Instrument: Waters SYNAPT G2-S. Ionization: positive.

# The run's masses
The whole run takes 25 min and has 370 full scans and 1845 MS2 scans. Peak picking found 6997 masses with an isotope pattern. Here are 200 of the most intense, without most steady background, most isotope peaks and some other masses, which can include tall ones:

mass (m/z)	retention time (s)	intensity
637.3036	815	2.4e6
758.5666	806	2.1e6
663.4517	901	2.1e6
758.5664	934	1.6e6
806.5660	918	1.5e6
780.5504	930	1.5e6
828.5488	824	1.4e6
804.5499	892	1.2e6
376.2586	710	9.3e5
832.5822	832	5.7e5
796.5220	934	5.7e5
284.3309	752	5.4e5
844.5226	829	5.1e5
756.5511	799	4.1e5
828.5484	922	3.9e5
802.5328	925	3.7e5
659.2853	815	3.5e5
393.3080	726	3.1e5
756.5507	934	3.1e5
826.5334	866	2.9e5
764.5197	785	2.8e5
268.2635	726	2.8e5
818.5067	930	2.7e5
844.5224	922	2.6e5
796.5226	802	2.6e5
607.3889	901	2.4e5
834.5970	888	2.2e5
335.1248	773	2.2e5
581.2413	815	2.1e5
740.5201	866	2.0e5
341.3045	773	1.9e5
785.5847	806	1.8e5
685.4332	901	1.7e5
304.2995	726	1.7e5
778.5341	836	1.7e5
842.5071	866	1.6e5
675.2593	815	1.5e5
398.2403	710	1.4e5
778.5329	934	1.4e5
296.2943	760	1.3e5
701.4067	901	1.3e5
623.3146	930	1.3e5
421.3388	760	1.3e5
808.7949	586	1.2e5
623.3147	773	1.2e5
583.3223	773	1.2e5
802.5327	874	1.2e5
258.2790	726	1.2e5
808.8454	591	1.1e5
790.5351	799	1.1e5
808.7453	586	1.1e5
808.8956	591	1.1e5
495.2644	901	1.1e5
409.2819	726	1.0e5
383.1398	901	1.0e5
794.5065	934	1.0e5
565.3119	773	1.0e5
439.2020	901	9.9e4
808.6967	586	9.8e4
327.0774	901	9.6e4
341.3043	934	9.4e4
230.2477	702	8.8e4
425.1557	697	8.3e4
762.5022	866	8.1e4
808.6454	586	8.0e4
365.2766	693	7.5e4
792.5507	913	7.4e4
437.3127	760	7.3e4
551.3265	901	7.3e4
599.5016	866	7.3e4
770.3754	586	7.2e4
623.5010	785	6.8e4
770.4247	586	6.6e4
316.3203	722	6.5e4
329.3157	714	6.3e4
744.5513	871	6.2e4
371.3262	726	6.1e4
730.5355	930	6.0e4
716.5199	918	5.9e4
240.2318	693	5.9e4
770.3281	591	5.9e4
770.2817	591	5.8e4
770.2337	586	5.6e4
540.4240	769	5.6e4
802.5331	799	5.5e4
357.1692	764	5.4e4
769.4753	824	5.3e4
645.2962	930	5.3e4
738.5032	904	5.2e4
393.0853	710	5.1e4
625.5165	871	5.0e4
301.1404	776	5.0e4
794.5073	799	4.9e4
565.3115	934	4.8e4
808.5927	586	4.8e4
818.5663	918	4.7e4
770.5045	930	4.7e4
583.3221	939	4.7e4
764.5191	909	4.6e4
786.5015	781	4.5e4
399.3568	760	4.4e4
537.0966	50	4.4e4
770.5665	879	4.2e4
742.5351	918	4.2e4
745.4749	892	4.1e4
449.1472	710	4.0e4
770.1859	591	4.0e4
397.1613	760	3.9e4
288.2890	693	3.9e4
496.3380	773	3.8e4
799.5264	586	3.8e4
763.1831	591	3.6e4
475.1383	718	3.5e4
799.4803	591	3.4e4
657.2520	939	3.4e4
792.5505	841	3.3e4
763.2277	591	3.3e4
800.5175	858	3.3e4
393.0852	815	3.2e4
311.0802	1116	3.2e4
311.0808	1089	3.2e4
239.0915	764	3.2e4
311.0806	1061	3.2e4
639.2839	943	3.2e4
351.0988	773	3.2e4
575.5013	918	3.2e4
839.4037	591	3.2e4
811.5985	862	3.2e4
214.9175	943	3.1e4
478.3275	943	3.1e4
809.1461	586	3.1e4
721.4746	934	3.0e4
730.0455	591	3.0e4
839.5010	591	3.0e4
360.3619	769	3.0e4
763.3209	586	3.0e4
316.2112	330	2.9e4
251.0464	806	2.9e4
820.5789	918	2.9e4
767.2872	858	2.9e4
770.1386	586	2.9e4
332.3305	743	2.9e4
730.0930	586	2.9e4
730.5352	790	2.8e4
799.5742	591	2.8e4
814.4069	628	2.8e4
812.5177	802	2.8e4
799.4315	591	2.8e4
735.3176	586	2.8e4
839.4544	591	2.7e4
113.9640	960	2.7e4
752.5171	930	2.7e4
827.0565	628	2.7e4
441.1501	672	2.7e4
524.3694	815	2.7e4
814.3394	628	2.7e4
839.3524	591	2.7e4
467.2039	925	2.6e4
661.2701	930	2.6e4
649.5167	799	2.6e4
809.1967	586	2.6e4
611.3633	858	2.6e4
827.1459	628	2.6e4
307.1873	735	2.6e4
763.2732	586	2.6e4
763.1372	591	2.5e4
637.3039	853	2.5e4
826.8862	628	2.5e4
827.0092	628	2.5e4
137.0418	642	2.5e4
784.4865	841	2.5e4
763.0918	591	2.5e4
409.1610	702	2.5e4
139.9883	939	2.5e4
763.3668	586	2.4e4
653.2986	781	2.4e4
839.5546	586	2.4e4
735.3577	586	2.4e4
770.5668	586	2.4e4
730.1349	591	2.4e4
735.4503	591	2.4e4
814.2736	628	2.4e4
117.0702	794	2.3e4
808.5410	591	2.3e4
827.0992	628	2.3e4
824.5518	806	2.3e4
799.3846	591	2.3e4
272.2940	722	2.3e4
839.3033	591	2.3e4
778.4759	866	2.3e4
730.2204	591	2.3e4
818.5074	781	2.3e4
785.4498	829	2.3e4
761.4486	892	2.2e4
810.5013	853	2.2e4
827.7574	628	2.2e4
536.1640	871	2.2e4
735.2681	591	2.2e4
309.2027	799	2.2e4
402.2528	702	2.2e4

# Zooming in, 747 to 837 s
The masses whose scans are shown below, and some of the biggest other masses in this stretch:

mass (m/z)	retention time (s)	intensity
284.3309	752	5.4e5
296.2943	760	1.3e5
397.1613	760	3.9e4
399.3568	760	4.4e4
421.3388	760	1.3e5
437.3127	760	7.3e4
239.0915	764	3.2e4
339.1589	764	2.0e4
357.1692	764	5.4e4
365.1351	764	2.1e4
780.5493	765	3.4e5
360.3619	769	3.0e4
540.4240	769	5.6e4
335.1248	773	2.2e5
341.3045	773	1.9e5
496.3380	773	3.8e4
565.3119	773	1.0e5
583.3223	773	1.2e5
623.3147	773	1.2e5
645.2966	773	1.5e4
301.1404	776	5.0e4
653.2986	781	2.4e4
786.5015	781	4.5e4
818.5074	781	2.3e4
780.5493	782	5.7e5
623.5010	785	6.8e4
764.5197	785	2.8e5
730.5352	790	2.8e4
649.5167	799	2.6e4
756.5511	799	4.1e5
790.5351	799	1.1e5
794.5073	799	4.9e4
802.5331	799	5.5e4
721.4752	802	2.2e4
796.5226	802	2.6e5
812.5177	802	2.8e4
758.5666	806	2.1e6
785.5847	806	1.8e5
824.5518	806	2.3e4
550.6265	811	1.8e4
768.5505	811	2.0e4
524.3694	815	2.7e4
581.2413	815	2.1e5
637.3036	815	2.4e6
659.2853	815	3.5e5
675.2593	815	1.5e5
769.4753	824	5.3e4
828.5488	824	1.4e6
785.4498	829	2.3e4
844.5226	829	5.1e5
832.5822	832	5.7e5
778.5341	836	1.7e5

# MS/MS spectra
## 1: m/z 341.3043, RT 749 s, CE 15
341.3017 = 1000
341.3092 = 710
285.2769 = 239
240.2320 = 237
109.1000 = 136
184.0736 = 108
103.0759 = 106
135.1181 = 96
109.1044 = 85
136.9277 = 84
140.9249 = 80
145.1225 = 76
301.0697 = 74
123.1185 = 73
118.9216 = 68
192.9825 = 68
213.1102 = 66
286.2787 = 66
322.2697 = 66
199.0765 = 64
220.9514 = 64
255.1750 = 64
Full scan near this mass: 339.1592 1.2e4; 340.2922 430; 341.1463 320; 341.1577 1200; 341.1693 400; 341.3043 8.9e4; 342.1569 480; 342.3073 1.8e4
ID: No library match. Formula: undetermined.

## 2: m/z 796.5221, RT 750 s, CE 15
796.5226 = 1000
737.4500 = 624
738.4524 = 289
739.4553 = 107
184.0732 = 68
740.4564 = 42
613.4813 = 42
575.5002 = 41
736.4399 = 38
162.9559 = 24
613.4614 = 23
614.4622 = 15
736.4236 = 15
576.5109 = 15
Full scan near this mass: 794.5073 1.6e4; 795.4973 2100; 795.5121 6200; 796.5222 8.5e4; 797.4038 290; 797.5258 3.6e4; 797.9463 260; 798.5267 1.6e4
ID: Tentative composition C42H80KNO8P+. This ion alone may not settle the call. Estimated probability 0.50.
Peaks: 737.4500: C39H71KO8P+; 796.5226: precursor

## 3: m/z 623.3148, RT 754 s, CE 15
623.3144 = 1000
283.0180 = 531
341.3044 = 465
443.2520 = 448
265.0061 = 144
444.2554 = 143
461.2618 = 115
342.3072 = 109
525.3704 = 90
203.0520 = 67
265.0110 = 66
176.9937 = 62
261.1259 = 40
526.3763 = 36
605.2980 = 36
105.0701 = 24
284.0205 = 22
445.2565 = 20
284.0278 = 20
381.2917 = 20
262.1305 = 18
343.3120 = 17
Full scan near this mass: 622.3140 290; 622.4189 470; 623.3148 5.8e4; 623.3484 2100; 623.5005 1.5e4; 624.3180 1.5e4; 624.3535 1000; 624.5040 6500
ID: Probably LPI 18:0, C27H53O12P, as [M+Na]+. Estimated probability 0.90.
Peaks: 105.0701: C8H9+; 203.0520: C6H12NaO6+; 283.0180: C6H13NaO9P+; 341.3044: C21H41O3+; 443.2520: C21H41NaO6P+; 623.3144: precursor

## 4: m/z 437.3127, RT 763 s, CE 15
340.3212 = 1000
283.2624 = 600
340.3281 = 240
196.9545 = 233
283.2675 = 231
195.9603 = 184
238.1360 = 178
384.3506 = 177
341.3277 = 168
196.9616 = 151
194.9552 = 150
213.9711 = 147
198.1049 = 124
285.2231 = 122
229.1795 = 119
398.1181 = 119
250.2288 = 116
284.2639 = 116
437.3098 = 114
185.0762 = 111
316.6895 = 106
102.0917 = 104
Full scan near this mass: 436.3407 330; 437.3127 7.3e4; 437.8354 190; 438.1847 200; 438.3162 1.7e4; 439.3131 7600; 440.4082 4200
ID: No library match. Formula: undetermined.

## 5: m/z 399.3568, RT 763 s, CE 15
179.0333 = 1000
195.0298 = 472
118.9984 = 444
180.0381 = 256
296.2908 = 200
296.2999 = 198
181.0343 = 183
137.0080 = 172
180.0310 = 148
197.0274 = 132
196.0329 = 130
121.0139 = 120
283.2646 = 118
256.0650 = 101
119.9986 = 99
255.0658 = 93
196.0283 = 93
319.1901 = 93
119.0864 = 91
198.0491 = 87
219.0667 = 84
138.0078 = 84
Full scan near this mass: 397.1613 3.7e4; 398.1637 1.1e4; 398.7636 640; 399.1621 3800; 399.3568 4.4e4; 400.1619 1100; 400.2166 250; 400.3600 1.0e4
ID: Tentative composition C23H47N2O3+. The call may need more than this one scan. Some main peaks are unassigned, so the spectrum may be mixed.

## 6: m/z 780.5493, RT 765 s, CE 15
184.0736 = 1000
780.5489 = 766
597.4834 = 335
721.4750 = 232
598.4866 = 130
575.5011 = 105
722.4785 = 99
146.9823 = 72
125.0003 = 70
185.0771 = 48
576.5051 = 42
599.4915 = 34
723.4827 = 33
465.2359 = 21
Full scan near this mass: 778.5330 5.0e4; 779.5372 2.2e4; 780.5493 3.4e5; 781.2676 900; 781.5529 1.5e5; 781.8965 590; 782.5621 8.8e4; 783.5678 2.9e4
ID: Tentative composition C42H80NNaO8P+. Estimated probability 0.62. Likely class: Glycerophospholipids.
Peaks: 146.9823: C2H5NaO4P+; 575.5011: C35H68NaO4+; 780.5489: precursor

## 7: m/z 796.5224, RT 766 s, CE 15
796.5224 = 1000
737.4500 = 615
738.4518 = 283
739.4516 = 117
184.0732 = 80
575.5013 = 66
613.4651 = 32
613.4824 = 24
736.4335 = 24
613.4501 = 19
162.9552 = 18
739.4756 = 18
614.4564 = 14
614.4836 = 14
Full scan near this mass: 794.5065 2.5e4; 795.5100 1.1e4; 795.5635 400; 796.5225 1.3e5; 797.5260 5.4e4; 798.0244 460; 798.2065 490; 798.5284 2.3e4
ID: Probably PC 34:2, C42H80NO8P, as [M+K]+. This ion alone may not settle the call. Estimated probability 0.71.
Peaks: 737.4500: C39H71KO8P+; 796.5224: precursor

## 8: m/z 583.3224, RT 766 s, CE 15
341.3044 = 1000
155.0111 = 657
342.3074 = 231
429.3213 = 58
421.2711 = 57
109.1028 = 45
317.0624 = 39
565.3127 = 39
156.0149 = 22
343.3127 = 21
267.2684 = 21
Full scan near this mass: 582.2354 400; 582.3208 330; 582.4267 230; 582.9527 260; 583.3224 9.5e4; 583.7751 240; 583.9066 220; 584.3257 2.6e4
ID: Lipid LPI 18:0 (C27H53O12P, [M+H-H2O]+); chains and positions are not fixed. Estimated probability 0.90.
Peaks: 155.0111: C3H8O5P+; 341.3044: C21H41O3+; 421.2711: C21H42O6P+; 429.3213: C24H45O6+

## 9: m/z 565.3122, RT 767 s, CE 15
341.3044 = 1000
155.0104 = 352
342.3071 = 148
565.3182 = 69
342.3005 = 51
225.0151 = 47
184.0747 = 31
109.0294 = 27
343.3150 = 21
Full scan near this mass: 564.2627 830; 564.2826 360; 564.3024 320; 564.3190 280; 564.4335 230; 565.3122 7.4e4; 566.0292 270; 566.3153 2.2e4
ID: Appears at about the same time as scan 8, and the two masses fit one molecule, C27H53O12P, as [M+H-H2O]+ there and [M+H-2H2O]+ here. A weak lead: LPI 18:0, C27H53O12P, [M+H-2H2O]+. Estimated probability 0.57.
Peaks: 155.0104: C3H8O5P+; 225.0151: C6H10O7P+; 341.3044: C21H41O3+; 565.3182: precursor

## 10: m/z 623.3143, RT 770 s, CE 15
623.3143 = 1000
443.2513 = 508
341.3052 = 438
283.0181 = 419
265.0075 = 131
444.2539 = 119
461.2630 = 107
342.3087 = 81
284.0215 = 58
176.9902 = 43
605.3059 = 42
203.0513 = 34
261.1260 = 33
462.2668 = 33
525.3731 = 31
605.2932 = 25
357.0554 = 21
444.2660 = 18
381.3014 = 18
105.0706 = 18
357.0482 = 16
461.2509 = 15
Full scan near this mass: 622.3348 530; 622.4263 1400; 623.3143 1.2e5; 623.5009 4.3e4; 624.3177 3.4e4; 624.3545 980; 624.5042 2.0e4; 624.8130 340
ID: Ion formula C27H53NaO12P+; adduct and structure open. Estimated probability 0.99. Likely class: Glycerophospholipids.
Peaks: 265.0075: C6H11NaO8P+; 283.0181: C6H13NaO9P+; 341.3052: C21H41O3+; 357.0554: C9H19NaO11P+; 461.2630: C21H43NaO7P+; 605.3059: C27H51NaO11P+; 623.3143: precursor

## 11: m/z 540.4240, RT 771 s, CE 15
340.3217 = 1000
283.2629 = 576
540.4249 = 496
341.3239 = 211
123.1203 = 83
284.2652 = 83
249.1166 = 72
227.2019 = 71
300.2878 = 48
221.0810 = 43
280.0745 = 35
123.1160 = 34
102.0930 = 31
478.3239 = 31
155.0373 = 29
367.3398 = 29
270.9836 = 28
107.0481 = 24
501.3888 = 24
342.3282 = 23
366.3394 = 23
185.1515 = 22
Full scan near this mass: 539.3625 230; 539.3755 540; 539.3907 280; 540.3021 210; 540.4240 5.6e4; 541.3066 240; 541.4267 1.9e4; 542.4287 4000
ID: Likely formula C31H57NO6 ([M+H]+, ion C31H58NO6+). Estimated probability 0.78. Likely class: Fatty Acyls.
Possible structures for C31H57NO6 [M+H]+ (probability): CCCCCCCCCCCCCCCC(=O)OCCN1C(C)(C)CC(OC(=O)CCC(=O)O)CC1(C)C (in silico): 0.23; not listed: 0.77
Peaks: 221.0810: C12H13O4+; 227.2019: C14H27O2+; 283.2629: C18H35O2+; 340.3217: C21H42NO2+; 540.4249: precursor

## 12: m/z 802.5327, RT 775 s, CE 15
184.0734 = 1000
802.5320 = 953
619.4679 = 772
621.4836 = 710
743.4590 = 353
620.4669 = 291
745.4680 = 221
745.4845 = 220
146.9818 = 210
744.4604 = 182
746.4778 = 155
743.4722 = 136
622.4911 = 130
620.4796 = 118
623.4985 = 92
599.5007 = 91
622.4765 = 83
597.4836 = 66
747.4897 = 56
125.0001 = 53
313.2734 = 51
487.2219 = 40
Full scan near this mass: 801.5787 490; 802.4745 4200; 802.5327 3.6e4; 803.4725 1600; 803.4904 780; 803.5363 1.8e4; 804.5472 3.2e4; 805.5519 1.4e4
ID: Elutes with scan 7, and the two masses fit one molecule, C42H80NO8P, as [M+K]+ there and [M+2Na-H]+ here. From this scan alone: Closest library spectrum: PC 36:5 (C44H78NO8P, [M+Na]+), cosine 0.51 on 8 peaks; too weak to name it. Formula: undetermined. Losses from the precursor: C3H9N to 743.4590.

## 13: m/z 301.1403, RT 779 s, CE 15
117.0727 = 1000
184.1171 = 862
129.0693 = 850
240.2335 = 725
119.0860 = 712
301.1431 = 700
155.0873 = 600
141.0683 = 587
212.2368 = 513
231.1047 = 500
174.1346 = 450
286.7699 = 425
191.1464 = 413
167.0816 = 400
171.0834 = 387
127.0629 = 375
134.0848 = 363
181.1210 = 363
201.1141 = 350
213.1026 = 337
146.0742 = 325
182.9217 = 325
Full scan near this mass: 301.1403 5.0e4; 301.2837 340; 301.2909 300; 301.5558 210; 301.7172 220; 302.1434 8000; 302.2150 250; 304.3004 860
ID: Tentative composition C16H22NaO4+. Some main peaks are unassigned, so the spectrum may be mixed.

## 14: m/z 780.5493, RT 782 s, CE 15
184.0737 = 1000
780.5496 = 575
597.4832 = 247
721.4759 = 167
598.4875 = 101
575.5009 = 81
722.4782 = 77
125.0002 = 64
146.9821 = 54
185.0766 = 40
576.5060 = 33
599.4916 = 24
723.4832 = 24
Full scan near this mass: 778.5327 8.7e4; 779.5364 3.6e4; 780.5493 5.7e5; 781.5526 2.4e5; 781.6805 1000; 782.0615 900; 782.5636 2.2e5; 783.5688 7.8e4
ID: Tentative composition C42H80NNaO8P+. Estimated probability 0.62. Likely class: Glycerophospholipids.
Peaks: 146.9821: C2H5NaO4P+; 575.5009: C35H68NaO4+; 721.4759: C39H71NaO8P+; 780.5496: precursor

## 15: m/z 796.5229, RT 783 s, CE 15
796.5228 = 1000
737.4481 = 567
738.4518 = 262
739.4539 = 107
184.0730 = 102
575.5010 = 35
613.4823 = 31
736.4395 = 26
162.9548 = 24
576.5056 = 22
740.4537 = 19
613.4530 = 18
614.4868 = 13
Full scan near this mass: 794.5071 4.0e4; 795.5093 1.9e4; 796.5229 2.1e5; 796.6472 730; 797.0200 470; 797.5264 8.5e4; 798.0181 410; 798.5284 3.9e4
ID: Tentative composition C42H80KNO8P+. This ion alone may not settle the call.

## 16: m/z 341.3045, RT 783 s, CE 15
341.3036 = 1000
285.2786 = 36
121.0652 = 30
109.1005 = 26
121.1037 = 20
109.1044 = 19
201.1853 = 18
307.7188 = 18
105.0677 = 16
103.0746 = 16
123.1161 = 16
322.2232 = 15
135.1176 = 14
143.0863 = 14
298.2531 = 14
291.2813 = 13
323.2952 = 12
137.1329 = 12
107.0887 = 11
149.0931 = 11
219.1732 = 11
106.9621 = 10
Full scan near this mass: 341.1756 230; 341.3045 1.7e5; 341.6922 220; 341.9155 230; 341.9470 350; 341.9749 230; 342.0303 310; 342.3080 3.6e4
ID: This mass peaks at the same time as that of scan 3, which has this ion among its fragments, so it may be a piece formed before the scan. Without that clue: Tentative composition C21H41O3+. Possibly formed in the source.

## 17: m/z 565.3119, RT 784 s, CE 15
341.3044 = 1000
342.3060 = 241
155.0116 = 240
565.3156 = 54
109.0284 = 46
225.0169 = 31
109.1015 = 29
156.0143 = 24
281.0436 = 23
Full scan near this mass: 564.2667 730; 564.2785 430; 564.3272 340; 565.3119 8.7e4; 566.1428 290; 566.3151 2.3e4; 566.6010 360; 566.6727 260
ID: This mass peaks at the same time as that of scan 8, and together they fit one molecule, C27H53O12P, as [M+H-H2O]+ there and [M+H-2H2O]+ here. A weak lead: LPI 18:0, C27H53O12P, [M+H-2H2O]+. Estimated probability 0.57.
Peaks: 109.0284: C6H5O2+; 155.0116: C3H8O5P+; 341.3044: C21H41O3+; 565.3156: precursor

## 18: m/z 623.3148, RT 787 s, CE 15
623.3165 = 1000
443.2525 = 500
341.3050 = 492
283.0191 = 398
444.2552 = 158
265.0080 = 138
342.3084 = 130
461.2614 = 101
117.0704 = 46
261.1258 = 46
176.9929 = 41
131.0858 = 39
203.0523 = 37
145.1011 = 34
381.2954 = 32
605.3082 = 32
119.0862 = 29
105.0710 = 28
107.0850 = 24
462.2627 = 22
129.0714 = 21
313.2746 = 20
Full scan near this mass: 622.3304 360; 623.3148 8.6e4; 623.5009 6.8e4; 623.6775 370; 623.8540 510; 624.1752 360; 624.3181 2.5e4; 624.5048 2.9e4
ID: Probably LPI 18:0, C27H53O12P, as [M+Na]+. Estimated probability 0.88.
Peaks: 105.0710: C8H9+; 107.0850: C8H11+; 117.0704: C9H9+; 119.0862: C9H11+; 131.0858: C10H11+; 145.1011: C11H13+; 176.9929: C3H7NaO5P+; 203.0523: C6H12NaO6+; 265.0080: C6H11NaO8P+; 283.0191: C6H13NaO9P+; 313.2746: C19H37O3+; 341.3050: C21H41O3+; 443.2525: C21H41NaO6P+; 605.3082: C27H51NaO11P+; 623.3165: precursor

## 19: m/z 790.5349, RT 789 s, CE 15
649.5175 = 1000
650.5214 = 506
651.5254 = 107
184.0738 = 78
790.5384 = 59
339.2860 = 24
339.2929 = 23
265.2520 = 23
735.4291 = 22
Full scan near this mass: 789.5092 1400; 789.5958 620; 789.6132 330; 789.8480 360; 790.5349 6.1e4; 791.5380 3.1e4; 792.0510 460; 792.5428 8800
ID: Ion formula C45H77NO8P+; adduct and structure open.

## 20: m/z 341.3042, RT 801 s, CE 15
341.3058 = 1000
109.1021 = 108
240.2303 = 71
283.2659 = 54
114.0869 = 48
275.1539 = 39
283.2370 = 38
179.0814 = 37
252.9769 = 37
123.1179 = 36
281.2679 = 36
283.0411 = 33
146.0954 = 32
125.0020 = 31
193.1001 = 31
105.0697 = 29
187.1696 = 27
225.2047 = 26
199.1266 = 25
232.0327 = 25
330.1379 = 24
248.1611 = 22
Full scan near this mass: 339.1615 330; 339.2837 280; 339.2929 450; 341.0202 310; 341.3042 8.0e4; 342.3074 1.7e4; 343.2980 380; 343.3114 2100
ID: This mass peaks at the same time as that of scan 3, which has this ion among its fragments, so it may be a piece formed before the scan. Going by this scan only: Tentative composition C21H41O3+.

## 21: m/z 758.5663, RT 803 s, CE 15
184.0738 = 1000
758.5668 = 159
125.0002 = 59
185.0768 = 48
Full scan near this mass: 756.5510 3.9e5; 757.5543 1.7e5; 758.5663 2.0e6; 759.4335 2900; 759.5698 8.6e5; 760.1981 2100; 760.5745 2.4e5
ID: This mass peaks at the same time as that of scan 7, and together they fit one molecule, C42H80NO8P, as [M+K]+ there and [M+H]+ here. Lipid PC 34:2 (C42H80NO8P, [M+H]+); chains and positions are not fixed. Estimated probability 0.97.
Peaks: 125.0002: C2H6O4P+; 184.0738: C5H15NO4P+; 758.5668: precursor

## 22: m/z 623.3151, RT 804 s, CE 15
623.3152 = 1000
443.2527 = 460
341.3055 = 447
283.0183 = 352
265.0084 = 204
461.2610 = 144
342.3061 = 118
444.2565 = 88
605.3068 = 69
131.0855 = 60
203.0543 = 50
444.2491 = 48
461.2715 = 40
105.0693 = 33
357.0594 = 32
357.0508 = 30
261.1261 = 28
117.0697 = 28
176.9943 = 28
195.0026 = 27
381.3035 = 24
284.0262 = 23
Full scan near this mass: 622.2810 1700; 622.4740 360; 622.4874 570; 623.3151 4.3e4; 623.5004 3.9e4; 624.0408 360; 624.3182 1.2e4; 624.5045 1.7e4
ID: Probably LPI 18:0, C27H53O12P, as [M+Na]+. Estimated probability 0.89. The spectrum may be mixed.
Peaks: 105.0693: C8H9+; 117.0697: C9H9+; 131.0855: C10H11+; 195.0026: C3H9NaO6P+; 203.0543: C8H11O6+; 265.0084: C6H11NaO8P+; 283.0183: C6H13NaO9P+; 341.3055: C21H41O3+; 357.0594: C11H18O11P+; 443.2527: C21H41NaO6P+; 461.2715: C21H42NaO9+; 605.3068: C27H51NaO11P+; 623.3152: precursor

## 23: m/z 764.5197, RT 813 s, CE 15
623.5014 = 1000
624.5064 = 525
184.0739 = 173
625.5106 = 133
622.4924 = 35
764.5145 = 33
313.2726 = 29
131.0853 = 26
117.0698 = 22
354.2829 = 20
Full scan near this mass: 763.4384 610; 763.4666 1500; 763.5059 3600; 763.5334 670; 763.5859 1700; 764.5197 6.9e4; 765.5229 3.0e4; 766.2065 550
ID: Ion formula C43H75NO8P+; adduct and structure open.

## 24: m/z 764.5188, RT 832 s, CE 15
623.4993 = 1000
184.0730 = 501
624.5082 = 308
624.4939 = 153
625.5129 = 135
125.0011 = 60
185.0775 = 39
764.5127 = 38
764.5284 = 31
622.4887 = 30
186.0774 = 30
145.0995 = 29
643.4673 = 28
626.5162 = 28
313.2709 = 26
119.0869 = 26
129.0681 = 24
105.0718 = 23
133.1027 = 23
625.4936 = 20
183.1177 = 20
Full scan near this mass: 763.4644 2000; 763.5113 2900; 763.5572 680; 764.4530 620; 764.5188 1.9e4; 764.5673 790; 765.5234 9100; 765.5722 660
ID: Ion formula C43H75NO8P+; adduct and structure open.

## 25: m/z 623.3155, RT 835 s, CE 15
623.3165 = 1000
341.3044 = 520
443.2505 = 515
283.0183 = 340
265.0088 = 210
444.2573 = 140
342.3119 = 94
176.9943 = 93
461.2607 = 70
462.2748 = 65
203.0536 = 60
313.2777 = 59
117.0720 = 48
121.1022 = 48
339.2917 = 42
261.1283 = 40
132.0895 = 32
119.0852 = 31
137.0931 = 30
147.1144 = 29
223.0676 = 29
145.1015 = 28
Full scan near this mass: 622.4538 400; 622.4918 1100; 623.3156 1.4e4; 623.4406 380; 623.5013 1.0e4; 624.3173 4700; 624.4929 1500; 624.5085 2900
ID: Probably LPI 18:0, C27H53O12P, as [M+Na]+. Estimated probability 0.86. The spectrum may be mixed.
Peaks: 119.0852: C9H11+; 121.1022: C9H13+; 137.0931: C7H14NaO+; 145.1015: C11H13+; 203.0536: C6H12NaO6+; 261.1283: C19H17O+; 265.0088: C6H11NaO8P+; 283.0183: C6H13NaO9P+; 341.3044: C21H41O3+; 623.3165: precursor

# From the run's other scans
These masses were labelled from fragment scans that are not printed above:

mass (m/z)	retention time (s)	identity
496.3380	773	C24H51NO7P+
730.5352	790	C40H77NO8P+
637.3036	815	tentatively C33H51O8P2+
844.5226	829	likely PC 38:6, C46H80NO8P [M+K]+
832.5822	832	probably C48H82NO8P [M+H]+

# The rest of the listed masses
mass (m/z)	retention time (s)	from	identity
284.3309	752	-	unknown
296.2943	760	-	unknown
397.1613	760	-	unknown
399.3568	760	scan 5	tentatively C23H47N2O3+ (the spectrum may be mixed), which with 421.3388 and 437.3127 fits [M+H]+ of C23H46N2O3
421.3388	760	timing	probably [M+Na]+ of the molecule that gives 399.3568 (tentatively C23H46N2O3)
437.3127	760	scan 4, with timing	probably [M+K]+ of the molecule that gives 399.3568 (tentatively C23H46N2O3)
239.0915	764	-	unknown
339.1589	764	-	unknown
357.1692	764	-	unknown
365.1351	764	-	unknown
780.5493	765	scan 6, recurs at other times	tentatively C42H80NNaO8P+ (perhaps background, or a peak's tail)
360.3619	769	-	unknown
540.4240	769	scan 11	probably C31H57NO6 [M+H]+
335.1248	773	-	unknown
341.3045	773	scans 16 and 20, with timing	C21H41O3+, probably an in-source fragment of the molecule that gives 623.3147 (likely LPI 18:0)
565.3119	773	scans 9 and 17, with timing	probably [M+H-2H2O]+ of the molecule that gives 583.3223 (LPI 18:0)
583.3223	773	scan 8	LPI 18:0, C27H53O12P [M+H-H2O]+
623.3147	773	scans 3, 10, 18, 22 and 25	likely LPI 18:0, C27H53O12P [M+Na]+
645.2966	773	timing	probably [M+2Na-H]+ of the molecule that gives 623.3147 (likely LPI 18:0)
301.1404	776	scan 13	tentatively C16H22NaO4+ (the spectrum may be mixed)
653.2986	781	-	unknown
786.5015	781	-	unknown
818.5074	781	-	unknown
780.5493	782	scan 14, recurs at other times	tentatively C42H80NNaO8P+ (perhaps background, or a peak's tail)
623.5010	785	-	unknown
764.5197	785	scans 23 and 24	probably C43H75NO8P+
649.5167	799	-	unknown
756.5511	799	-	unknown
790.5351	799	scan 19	probably C45H77NO8P+
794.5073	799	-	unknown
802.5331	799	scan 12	unknown
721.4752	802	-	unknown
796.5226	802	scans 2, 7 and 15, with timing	probably [M+K]+ of the molecule that gives 758.5666 (PC 34:2)
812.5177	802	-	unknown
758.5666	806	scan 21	PC 34:2, C42H80NO8P [M+H]+
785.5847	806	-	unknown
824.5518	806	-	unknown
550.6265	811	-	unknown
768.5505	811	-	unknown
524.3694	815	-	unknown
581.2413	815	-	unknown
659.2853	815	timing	probably [M+Na]+ of the molecule that gives 637.3036 (tentatively C33H50O8P2)
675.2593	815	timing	probably [M+K]+ of the molecule that gives 637.3036 (tentatively C33H50O8P2)
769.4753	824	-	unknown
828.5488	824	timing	probably [M+Na]+ of the molecule that gives 844.5226 (likely PC 38:6)
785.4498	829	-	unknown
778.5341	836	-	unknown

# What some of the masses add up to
- At 760 s, 3 masses probably come from one molecule, C23H46N2O3: 399.3568 [M+H]+, 421.3388 [M+Na]+ and 437.3127 [M+K]+.
- At 773 s, 3 masses probably come from one molecule, likely LPI 18:0 (C27H53O12P): 623.3147 [M+Na]+, 645.2966 [M+2Na-H]+ and 341.3045 fragment.
- At 773 s, 2 masses probably come from one molecule, LPI 18:0 (C27H53O12P): 583.3223 [M+H-H2O]+ and 565.3119 [M+H-2H2O]+.
- At 806 s, 2 masses probably come from one molecule, PC 34:2 (C42H80NO8P): 758.5666 [M+H]+ and 796.5226 [M+K]+.
- At 815 s, 3 masses probably come from one molecule, C33H50O8P2: 637.3036 [M+H]+, 659.2853 [M+Na]+ and 675.2593 [M+K]+.
- At 829 s, 2 masses probably come from one molecule, likely PC 38:6 (C46H80NO8P): 844.5226 [M+K]+ and 828.5488 [M+Na]+.